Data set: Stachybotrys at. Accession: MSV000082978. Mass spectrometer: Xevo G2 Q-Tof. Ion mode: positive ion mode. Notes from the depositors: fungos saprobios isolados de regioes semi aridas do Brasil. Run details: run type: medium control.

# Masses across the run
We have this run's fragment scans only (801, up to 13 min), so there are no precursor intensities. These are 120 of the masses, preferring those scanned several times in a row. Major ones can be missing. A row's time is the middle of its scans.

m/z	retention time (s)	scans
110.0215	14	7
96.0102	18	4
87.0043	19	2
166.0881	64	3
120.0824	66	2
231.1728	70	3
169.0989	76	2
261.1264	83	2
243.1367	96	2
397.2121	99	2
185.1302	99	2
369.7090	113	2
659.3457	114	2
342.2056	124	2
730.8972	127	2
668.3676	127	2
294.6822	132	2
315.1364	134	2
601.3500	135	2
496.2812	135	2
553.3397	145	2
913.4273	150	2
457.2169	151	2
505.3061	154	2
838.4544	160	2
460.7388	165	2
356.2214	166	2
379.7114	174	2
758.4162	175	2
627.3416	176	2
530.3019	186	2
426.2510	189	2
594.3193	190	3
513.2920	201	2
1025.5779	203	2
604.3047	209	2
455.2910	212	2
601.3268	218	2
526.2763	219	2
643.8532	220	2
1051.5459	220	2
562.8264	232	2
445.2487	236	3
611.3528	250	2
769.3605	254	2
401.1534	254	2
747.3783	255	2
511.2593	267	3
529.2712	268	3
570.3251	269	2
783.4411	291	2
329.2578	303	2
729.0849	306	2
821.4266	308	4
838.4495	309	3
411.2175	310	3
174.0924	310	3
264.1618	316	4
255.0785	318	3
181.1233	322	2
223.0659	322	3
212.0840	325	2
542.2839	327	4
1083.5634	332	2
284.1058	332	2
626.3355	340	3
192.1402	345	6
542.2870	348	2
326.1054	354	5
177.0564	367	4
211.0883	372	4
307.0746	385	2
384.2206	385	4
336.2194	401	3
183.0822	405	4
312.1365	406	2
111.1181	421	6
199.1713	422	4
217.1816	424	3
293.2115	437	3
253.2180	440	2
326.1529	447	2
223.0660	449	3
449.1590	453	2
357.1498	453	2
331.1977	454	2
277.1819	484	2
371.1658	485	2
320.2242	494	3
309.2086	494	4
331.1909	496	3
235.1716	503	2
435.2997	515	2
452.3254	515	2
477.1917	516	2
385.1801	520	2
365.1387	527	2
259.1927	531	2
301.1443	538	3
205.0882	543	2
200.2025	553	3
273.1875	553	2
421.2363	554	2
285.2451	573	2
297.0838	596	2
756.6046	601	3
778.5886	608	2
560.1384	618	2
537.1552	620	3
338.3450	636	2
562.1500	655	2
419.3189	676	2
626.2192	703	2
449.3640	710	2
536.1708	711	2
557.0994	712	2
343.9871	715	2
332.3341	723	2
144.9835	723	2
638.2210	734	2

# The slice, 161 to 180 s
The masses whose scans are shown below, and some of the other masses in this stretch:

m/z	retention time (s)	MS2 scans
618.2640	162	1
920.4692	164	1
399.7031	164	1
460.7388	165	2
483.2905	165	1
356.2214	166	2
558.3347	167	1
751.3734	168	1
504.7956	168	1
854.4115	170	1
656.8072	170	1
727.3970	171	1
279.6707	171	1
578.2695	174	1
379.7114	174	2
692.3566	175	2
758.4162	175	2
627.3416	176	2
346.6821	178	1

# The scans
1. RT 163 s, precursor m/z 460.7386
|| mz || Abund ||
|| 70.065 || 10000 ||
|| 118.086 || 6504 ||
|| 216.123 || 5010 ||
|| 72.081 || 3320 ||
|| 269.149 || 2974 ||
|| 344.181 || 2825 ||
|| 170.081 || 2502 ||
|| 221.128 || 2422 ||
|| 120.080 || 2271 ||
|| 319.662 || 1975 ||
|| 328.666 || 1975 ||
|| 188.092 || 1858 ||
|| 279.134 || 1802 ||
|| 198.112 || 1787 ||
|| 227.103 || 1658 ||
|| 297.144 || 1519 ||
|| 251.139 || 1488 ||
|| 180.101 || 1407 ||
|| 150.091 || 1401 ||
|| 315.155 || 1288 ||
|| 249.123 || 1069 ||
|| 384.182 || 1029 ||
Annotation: Fragments with one fitting formula: 120.080 C8H10N+, 118.086 C5H12NO2+, 72.081 C4H10N+, 70.065 C4H8N+.

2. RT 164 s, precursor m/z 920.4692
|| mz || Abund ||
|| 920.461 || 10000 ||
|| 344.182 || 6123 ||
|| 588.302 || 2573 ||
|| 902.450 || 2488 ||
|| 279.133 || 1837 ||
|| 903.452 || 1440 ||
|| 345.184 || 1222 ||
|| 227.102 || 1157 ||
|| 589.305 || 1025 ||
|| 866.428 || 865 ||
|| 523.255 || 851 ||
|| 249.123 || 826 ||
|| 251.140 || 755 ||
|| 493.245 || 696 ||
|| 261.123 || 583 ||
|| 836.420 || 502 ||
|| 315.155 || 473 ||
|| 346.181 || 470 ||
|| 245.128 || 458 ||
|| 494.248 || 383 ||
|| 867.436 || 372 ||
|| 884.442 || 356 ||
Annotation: Mass differences fit H2O to 902.450, 3 H2O to 866.428.

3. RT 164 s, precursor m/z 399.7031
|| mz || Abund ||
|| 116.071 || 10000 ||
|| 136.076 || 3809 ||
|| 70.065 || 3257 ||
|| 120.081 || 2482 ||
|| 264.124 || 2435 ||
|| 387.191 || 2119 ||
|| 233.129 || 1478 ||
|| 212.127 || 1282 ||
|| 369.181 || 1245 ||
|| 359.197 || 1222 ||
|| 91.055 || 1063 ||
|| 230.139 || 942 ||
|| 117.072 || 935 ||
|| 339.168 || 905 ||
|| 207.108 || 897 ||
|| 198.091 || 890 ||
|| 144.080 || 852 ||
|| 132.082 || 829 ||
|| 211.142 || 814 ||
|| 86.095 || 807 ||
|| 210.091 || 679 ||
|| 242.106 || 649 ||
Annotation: Fragments with one fitting formula: 136.076 C8H10NO+, 120.081 C8H10N+, 116.071 C5H10NO2+, 91.055 C7H7+, 86.095 C5H12N+, 70.065 C4H8N+.

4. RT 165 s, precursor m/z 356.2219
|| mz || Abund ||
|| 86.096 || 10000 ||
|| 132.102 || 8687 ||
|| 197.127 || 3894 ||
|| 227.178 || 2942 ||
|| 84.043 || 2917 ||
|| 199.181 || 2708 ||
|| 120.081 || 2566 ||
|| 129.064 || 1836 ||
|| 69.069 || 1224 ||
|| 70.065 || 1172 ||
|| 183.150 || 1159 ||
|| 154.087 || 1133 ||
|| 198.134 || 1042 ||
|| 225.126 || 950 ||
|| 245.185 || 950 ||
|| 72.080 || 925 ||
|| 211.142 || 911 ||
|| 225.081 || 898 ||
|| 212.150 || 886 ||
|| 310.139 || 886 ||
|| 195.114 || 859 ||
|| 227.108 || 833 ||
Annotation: Tentative composition C17H30N3O5+. Confidence 0.59.
Peaks:
69.069 = C5H9+
70.065 = C4H8N+
72.080 = C4H10N+
84.043 = C4H6NO+
86.096 = C5H12N+
120.081 = C8H10N+
132.102 = C6H14NO2+
195.114 = C10H15N2O2+
197.127 = C10H17N2O2+
199.181 = C11H23N2O+
227.108 = C15H15O2+
245.185 = C12H25N2O3+

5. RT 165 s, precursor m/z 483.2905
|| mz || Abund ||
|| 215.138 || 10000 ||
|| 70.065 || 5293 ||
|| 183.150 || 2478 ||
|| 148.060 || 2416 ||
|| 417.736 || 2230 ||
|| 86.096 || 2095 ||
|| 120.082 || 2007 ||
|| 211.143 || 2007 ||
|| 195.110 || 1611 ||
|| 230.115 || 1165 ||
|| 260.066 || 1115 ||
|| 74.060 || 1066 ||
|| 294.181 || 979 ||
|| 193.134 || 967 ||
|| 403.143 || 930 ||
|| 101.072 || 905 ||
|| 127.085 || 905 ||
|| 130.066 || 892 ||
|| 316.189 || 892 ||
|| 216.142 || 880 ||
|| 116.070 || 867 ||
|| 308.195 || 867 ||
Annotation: Fragments with one fitting formula: 130.066 C9H8N+, 116.070 C5H10NO2+, 86.096 C5H12N+, 74.060 C3H8NO+, 70.065 C4H8N+.

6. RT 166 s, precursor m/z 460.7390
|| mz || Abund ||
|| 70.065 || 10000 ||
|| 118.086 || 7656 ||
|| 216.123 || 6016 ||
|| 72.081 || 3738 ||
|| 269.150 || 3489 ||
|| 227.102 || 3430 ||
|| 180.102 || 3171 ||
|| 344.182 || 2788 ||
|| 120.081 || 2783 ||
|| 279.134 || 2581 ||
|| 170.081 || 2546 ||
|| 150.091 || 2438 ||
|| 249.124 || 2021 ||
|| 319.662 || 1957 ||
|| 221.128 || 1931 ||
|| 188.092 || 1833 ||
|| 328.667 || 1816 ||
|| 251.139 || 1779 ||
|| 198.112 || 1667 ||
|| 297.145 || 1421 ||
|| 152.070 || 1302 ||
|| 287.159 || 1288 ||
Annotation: Fragments with one fitting formula: 120.081 C8H10N+, 118.086 C5H12NO2+, 72.081 C4H10N+, 70.065 C4H8N+.

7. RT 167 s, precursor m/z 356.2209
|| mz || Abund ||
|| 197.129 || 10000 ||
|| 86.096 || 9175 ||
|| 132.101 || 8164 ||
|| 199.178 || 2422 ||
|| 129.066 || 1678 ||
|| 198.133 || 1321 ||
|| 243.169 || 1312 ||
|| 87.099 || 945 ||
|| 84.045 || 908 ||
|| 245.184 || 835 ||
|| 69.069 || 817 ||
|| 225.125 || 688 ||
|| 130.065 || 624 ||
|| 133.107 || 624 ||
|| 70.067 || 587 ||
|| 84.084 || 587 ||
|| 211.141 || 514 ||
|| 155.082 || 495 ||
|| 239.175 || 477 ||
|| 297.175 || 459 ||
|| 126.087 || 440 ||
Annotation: C17H30N3O5+; most likely C17H29N3O5 as [M+H]+. No structure assigned. Confidence 0.82.
Peaks:
69.069 = C5H9+
84.045 = C4H6NO+
86.096 = C5H12N+
129.066 = C5H9N2O2+
130.065 = C9H8N+
132.101 = C6H14NO2+
155.082 = C7H11N2O2+
197.129 = C10H17N2O2+
225.125 = C11H17N2O3+
239.175 = C13H23N2O2+
243.169 = C12H23N2O3+
245.184 = C12H25N2O3+

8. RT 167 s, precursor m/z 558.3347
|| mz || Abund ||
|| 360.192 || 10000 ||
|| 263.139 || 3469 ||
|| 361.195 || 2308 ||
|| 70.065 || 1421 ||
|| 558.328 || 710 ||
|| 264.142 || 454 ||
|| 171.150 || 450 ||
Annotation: Likely CC(C)C(N)C(=O)NC(C(=O)N1CCCC1C(=O)N1CCCC1C(=O)NC(Cc1ccccc1)C(=O)O)C(C)C or a close isomer (C29H43N5O6, [M+H]+). Confidence 0.79. Likely class: Polypeptides.
Peaks:
70.065 = C4H8N+
171.150 = C9H19N2O+
263.139 = C14H19N2O3+
360.192 = C19H26N3O4+
558.328 = C29H44N5O6+ (precursor)

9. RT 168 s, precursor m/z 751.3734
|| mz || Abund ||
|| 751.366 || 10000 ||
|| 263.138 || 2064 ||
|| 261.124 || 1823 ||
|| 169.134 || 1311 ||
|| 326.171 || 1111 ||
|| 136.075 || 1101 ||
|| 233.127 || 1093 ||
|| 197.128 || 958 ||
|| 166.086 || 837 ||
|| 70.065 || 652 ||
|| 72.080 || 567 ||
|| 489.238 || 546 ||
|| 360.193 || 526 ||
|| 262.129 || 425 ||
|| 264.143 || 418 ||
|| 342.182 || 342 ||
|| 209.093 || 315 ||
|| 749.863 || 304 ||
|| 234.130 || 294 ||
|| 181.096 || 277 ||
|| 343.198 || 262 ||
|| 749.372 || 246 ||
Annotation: Likely CC(C)C(NC(=O)C1CCCN1C(=O)C(N)Cc1ccc(O)cc1)C(=O)NC(CCC(=O)O)C(=O)N1CCCC1C(=O)NC(Cc1ccccc1)C(=O)O or a close isomer (C38H50N6O10, [M+H]+). Confidence 0.71.
Peaks:
70.065 = C4H8N+
72.080 = C4H10N+
136.075 = C8H10NO+
166.086 = C9H12NO2+
169.134 = C9H17N2O+
181.096 = C9H13N2O2+
197.128 = C10H17N2O2+
209.093 = C10H13N2O3+
261.124 = C14H17N2O3+
263.138 = C14H19N2O3+
326.171 = C15H24N3O5+
489.238 = C29H33N2O5+
751.366 = C38H51N6O10+ (precursor)

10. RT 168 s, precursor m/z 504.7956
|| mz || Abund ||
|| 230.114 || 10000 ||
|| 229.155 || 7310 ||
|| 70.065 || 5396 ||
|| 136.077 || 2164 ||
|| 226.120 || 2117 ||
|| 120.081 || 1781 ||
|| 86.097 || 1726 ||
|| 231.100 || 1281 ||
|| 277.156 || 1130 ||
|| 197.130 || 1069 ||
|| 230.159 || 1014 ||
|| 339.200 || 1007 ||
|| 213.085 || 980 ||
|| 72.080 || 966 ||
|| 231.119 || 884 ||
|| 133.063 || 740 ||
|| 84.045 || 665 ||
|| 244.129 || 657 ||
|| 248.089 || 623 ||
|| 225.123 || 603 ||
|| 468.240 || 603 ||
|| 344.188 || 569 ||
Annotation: Fragments with one fitting formula: 120.081 C8H10N+, 86.097 C5H12N+, 84.045 C4H6NO+, 72.080 C4H10N+, 70.065 C4H8N+.

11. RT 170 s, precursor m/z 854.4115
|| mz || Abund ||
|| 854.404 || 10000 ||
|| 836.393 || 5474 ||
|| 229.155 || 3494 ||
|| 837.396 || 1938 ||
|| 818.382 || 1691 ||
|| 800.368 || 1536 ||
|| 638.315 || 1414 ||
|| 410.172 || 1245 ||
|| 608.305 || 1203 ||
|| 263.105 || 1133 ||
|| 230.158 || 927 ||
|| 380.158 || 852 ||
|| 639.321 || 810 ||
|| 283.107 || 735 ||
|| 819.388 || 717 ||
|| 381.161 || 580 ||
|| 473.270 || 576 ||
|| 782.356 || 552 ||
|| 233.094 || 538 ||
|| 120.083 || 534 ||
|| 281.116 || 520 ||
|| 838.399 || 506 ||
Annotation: Mass differences fit H2O to 836.393, 2 H2O to 818.382, 3 H2O to 800.368.

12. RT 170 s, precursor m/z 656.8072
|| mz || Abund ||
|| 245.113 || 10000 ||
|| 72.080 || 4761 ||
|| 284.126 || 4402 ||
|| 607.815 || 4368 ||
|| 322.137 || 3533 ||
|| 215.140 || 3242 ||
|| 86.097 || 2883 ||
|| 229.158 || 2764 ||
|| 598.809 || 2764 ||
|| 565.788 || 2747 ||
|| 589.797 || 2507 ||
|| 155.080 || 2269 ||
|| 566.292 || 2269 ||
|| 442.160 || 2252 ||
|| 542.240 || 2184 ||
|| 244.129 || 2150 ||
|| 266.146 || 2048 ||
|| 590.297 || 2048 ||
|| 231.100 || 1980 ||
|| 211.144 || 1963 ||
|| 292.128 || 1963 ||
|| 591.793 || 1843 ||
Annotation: Fragments with one fitting formula: 86.097 C5H12N+, 72.080 C4H10N+.

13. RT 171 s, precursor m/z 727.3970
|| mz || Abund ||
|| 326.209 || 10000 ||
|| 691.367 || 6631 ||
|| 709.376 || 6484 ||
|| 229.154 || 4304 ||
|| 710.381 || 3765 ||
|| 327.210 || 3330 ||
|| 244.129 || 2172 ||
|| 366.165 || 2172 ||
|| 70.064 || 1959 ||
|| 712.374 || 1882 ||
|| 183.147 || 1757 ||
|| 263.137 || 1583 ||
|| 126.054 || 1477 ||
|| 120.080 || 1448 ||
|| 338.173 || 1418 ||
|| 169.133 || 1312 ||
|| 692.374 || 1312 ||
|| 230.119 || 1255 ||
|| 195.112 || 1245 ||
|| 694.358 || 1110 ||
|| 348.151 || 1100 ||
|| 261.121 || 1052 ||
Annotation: Ion C40H49F2N8O3+; neutral C40H48F2N8O3, RDBE 20; structure open.
Peaks:
70.064 = C4H8N+
120.080 = C8H10N+
244.129 = C11H14N7+
691.367 = C40H45F2N8O+ (2 H2O lost)
692.374 = C40H47FN7O3+ (H2FN lost)
694.358 = C39H44F2N8O2+•
709.376 = C40H47F2N8O2+ (H2O lost)
710.381 = C40H48F2N8O2+•

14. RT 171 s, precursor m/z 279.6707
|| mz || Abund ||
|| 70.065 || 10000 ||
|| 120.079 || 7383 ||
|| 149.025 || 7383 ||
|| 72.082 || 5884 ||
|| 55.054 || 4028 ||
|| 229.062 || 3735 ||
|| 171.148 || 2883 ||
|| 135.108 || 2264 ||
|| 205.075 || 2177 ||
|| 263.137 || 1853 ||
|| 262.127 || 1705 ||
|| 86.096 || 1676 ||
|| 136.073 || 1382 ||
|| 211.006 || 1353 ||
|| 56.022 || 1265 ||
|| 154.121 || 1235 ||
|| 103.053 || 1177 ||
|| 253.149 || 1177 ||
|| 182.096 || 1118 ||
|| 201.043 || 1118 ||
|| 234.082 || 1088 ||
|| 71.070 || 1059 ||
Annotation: Fragments with one fitting formula: 72.082 C4H10N+, 70.065 C4H8N+, 55.054 C4H7+.

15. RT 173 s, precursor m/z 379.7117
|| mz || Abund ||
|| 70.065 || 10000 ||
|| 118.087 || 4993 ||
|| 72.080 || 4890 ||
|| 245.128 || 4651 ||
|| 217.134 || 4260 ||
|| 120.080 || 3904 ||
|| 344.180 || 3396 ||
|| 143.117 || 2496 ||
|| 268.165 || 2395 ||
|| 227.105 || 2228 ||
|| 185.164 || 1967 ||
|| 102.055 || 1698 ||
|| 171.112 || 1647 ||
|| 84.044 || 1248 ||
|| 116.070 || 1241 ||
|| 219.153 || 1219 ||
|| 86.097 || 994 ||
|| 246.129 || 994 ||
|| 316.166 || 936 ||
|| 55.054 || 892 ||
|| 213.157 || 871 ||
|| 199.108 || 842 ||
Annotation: Fragments with one fitting formula: 120.080 C8H10N+, 118.087 C5H12NO2+, 116.070 C5H10NO2+, 102.055 C4H8NO2+, 86.097 C5H12N+, 84.044 C4H6NO+, 72.080 C4H10N+, 70.065 C4H8N+, 55.054 C4H7+.

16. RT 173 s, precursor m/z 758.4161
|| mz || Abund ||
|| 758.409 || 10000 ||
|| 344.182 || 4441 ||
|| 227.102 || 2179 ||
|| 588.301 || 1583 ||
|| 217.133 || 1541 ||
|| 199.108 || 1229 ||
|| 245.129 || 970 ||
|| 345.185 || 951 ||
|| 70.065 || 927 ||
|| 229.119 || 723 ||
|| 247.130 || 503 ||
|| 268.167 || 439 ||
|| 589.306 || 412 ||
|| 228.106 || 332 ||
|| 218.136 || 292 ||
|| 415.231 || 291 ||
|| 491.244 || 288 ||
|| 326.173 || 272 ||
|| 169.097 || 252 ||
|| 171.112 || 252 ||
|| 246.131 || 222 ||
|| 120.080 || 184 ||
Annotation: C37H56N7O10+; most likely C37H55N7O10 as [M+H]+. No structure assigned. Confidence 0.86. Likely class: Carboxylic acids and derivatives.
Ranked candidates for C37H55N7O10 [M+H]+:
CC(NC(=O)C(N)C(C)C)C(=O)N1CCCC1C(=O)NC(Cc1ccccc1)C(=O)N1CCCC1C(=O)NC(CCC(=O)O)C(=O)NC(C(=O)O)C(C)C (in silico): 22%
other: 78%
Peaks:
70.065 = C4H8N+
120.080 = C8H10N+
169.097 = C8H13N2O2+
171.112 = C8H15N2O2+
199.108 = C9H15N2O3+
217.133 = C13H17N2O+
245.129 = C14H17N2O2+
758.409 = C37H56N7O10+ (precursor)

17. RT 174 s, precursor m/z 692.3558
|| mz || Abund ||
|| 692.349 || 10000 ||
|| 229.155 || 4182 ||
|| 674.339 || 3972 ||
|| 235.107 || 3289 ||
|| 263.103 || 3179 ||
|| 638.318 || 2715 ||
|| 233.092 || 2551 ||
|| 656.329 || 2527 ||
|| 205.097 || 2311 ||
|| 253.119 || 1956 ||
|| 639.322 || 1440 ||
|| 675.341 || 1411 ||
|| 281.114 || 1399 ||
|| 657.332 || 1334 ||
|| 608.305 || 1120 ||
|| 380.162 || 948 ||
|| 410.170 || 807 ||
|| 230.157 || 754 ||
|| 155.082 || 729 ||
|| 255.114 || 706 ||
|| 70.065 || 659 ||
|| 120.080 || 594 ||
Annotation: Mass differences fit H2O to 674.339, 2 H2O to 656.329, 3 H2O to 638.318. Fragments with one fitting formula: 70.065 C4H8N+.

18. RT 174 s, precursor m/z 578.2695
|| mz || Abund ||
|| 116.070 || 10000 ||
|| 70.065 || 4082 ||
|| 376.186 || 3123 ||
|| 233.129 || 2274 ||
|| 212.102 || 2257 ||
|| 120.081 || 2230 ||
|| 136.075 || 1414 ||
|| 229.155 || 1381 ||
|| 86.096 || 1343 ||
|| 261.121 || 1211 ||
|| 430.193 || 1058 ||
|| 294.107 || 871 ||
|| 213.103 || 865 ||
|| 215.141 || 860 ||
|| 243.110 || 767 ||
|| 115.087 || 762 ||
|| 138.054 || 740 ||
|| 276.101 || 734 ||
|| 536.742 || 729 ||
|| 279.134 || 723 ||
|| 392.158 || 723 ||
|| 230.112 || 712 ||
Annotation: Fragments with one fitting formula: 120.081 C8H10N+, 116.070 C5H10NO2+, 115.087 C5H11N2O+, 86.096 C5H12N+, 70.065 C4H8N+.

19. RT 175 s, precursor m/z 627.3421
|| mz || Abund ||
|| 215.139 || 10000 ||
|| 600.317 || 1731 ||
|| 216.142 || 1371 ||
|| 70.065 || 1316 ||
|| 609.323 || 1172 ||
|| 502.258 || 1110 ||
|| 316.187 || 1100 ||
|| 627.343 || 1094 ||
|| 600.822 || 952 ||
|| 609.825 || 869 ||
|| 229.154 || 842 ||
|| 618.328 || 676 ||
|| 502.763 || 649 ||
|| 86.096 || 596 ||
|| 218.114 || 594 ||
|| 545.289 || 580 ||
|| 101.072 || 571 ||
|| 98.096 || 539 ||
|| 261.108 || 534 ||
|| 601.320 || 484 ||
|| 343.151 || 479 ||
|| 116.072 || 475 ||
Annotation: Mass differences fit H2O to 609.323. Fragments with one fitting formula: 101.072 C4H9N2O+, 98.096 C6H12N+, 86.096 C5H12N+, 70.065 C4H8N+.

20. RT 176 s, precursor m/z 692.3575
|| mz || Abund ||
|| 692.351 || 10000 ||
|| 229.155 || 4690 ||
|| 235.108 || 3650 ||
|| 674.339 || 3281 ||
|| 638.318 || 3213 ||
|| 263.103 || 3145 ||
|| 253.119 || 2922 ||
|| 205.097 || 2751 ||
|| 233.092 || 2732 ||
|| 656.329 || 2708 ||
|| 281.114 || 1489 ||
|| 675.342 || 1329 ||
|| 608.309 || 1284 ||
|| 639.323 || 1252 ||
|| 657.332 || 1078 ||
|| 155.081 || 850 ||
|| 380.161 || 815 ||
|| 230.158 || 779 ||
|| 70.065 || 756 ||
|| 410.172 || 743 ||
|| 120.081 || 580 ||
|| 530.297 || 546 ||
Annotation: Mass differences fit H2O to 674.339, 2 H2O to 656.329, 3 H2O to 638.318, C6H10O5 to 530.297. Fragments with one fitting formula: 120.081 C8H10N+, 70.065 C4H8N+.

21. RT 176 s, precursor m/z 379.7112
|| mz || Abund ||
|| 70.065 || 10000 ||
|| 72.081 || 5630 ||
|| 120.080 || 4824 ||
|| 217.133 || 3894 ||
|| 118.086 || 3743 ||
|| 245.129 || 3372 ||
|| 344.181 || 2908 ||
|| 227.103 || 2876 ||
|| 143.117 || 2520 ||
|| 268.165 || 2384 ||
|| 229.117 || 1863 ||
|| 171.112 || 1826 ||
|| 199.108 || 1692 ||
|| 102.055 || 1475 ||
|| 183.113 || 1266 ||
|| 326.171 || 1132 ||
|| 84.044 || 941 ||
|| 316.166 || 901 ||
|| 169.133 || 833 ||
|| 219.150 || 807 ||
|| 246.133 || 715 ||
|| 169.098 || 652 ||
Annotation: Fragments with one fitting formula: 120.080 C8H10N+, 118.086 C5H12NO2+, 102.055 C4H8NO2+, 84.044 C4H6NO+, 72.081 C4H10N+, 70.065 C4H8N+.

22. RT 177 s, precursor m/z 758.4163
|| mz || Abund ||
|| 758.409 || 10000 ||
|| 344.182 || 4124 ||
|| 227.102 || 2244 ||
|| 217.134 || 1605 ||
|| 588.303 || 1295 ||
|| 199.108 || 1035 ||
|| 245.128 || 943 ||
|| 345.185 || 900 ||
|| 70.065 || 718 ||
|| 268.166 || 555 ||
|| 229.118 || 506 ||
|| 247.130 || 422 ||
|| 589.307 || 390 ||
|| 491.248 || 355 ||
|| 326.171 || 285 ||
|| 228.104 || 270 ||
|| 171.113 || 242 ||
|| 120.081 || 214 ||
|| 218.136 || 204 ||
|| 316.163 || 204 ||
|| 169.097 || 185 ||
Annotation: C37H56N7O10+; most likely C37H55N7O10 as [M+H]+. No structure assigned. Confidence 0.87. Likely class: Carboxylic acids and derivatives.
Ranked candidates for C37H55N7O10 [M+H]+:
CC(NC(=O)C(N)C(C)C)C(=O)N1CCCC1C(=O)NC(Cc1ccccc1)C(=O)N1CCCC1C(=O)NC(CCC(=O)O)C(=O)NC(C(=O)O)C(C)C (in silico): 22%
other: 78%
Peaks:
70.065 = C4H8N+
120.081 = C8H10N+
169.097 = C8H13N2O2+
171.113 = C8H15N2O2+
199.108 = C9H15N2O3+
217.134 = C13H17N2O+
245.128 = C14H17N2O2+
268.166 = C13H22N3O3+
758.409 = C37H56N7O10+ (precursor)

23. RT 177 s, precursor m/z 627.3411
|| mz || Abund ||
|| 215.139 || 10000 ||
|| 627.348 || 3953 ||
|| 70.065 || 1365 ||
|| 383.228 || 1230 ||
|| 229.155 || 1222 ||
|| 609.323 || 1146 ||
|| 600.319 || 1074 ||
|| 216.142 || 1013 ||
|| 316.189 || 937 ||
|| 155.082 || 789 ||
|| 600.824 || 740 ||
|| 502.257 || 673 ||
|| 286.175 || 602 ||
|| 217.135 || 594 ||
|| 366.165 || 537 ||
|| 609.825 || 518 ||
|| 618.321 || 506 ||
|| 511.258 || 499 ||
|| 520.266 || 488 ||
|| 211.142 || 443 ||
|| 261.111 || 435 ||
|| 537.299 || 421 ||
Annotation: Mass differences fit H2O to 609.323. Fragments with one fitting formula: 70.065 C4H8N+.

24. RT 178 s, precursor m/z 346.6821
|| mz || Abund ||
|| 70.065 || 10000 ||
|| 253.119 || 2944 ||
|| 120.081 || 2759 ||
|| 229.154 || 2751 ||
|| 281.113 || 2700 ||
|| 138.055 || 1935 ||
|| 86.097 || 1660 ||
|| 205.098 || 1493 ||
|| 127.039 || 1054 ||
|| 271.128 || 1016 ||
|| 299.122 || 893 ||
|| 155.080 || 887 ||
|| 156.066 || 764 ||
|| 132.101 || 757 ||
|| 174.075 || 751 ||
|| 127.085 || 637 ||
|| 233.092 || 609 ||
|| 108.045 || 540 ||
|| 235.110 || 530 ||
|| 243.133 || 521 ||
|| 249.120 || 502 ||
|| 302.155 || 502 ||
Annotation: Fragments with one fitting formula: 138.055 C7H8NO2+, 127.039 C6H7O3+, 120.081 C8H10N+, 86.097 C5H12N+, 70.065 C4H8N+.

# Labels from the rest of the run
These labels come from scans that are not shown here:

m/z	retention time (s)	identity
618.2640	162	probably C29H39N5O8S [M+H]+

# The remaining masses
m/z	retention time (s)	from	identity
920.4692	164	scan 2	not assigned
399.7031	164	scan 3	not assigned
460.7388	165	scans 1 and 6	not assigned
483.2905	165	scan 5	not assigned
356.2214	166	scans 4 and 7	probably C17H29N3O5 [M+H]+
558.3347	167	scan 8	likely CC(C)C(N)C(=O)NC(C(=O)N1CCCC1C(=O)N1CCCC1C(=O)NC(Cc1ccccc1)C(=O)O)C(C)C or an isomer, C29H43N5O6 [M+H]+
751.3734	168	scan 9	likely CC(C)C(NC(=O)C1CCCN1C(=O)C(N)Cc1ccc(O)cc1)C(=O)NC(CCC(=O)O)C(=O)N1CCCC1C(=O)NC(Cc1ccccc1)C(=O)O or an isomer, C38H50N6O10 [M+H]+
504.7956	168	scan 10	not assigned
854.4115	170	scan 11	not assigned
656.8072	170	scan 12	not assigned
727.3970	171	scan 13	C40H49F2N8O3+
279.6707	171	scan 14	not assigned
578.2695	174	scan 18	not assigned
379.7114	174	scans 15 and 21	not assigned
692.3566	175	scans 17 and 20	not assigned
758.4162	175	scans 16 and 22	probably C37H55N7O10 [M+H]+
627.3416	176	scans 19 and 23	not assigned
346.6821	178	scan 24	not assigned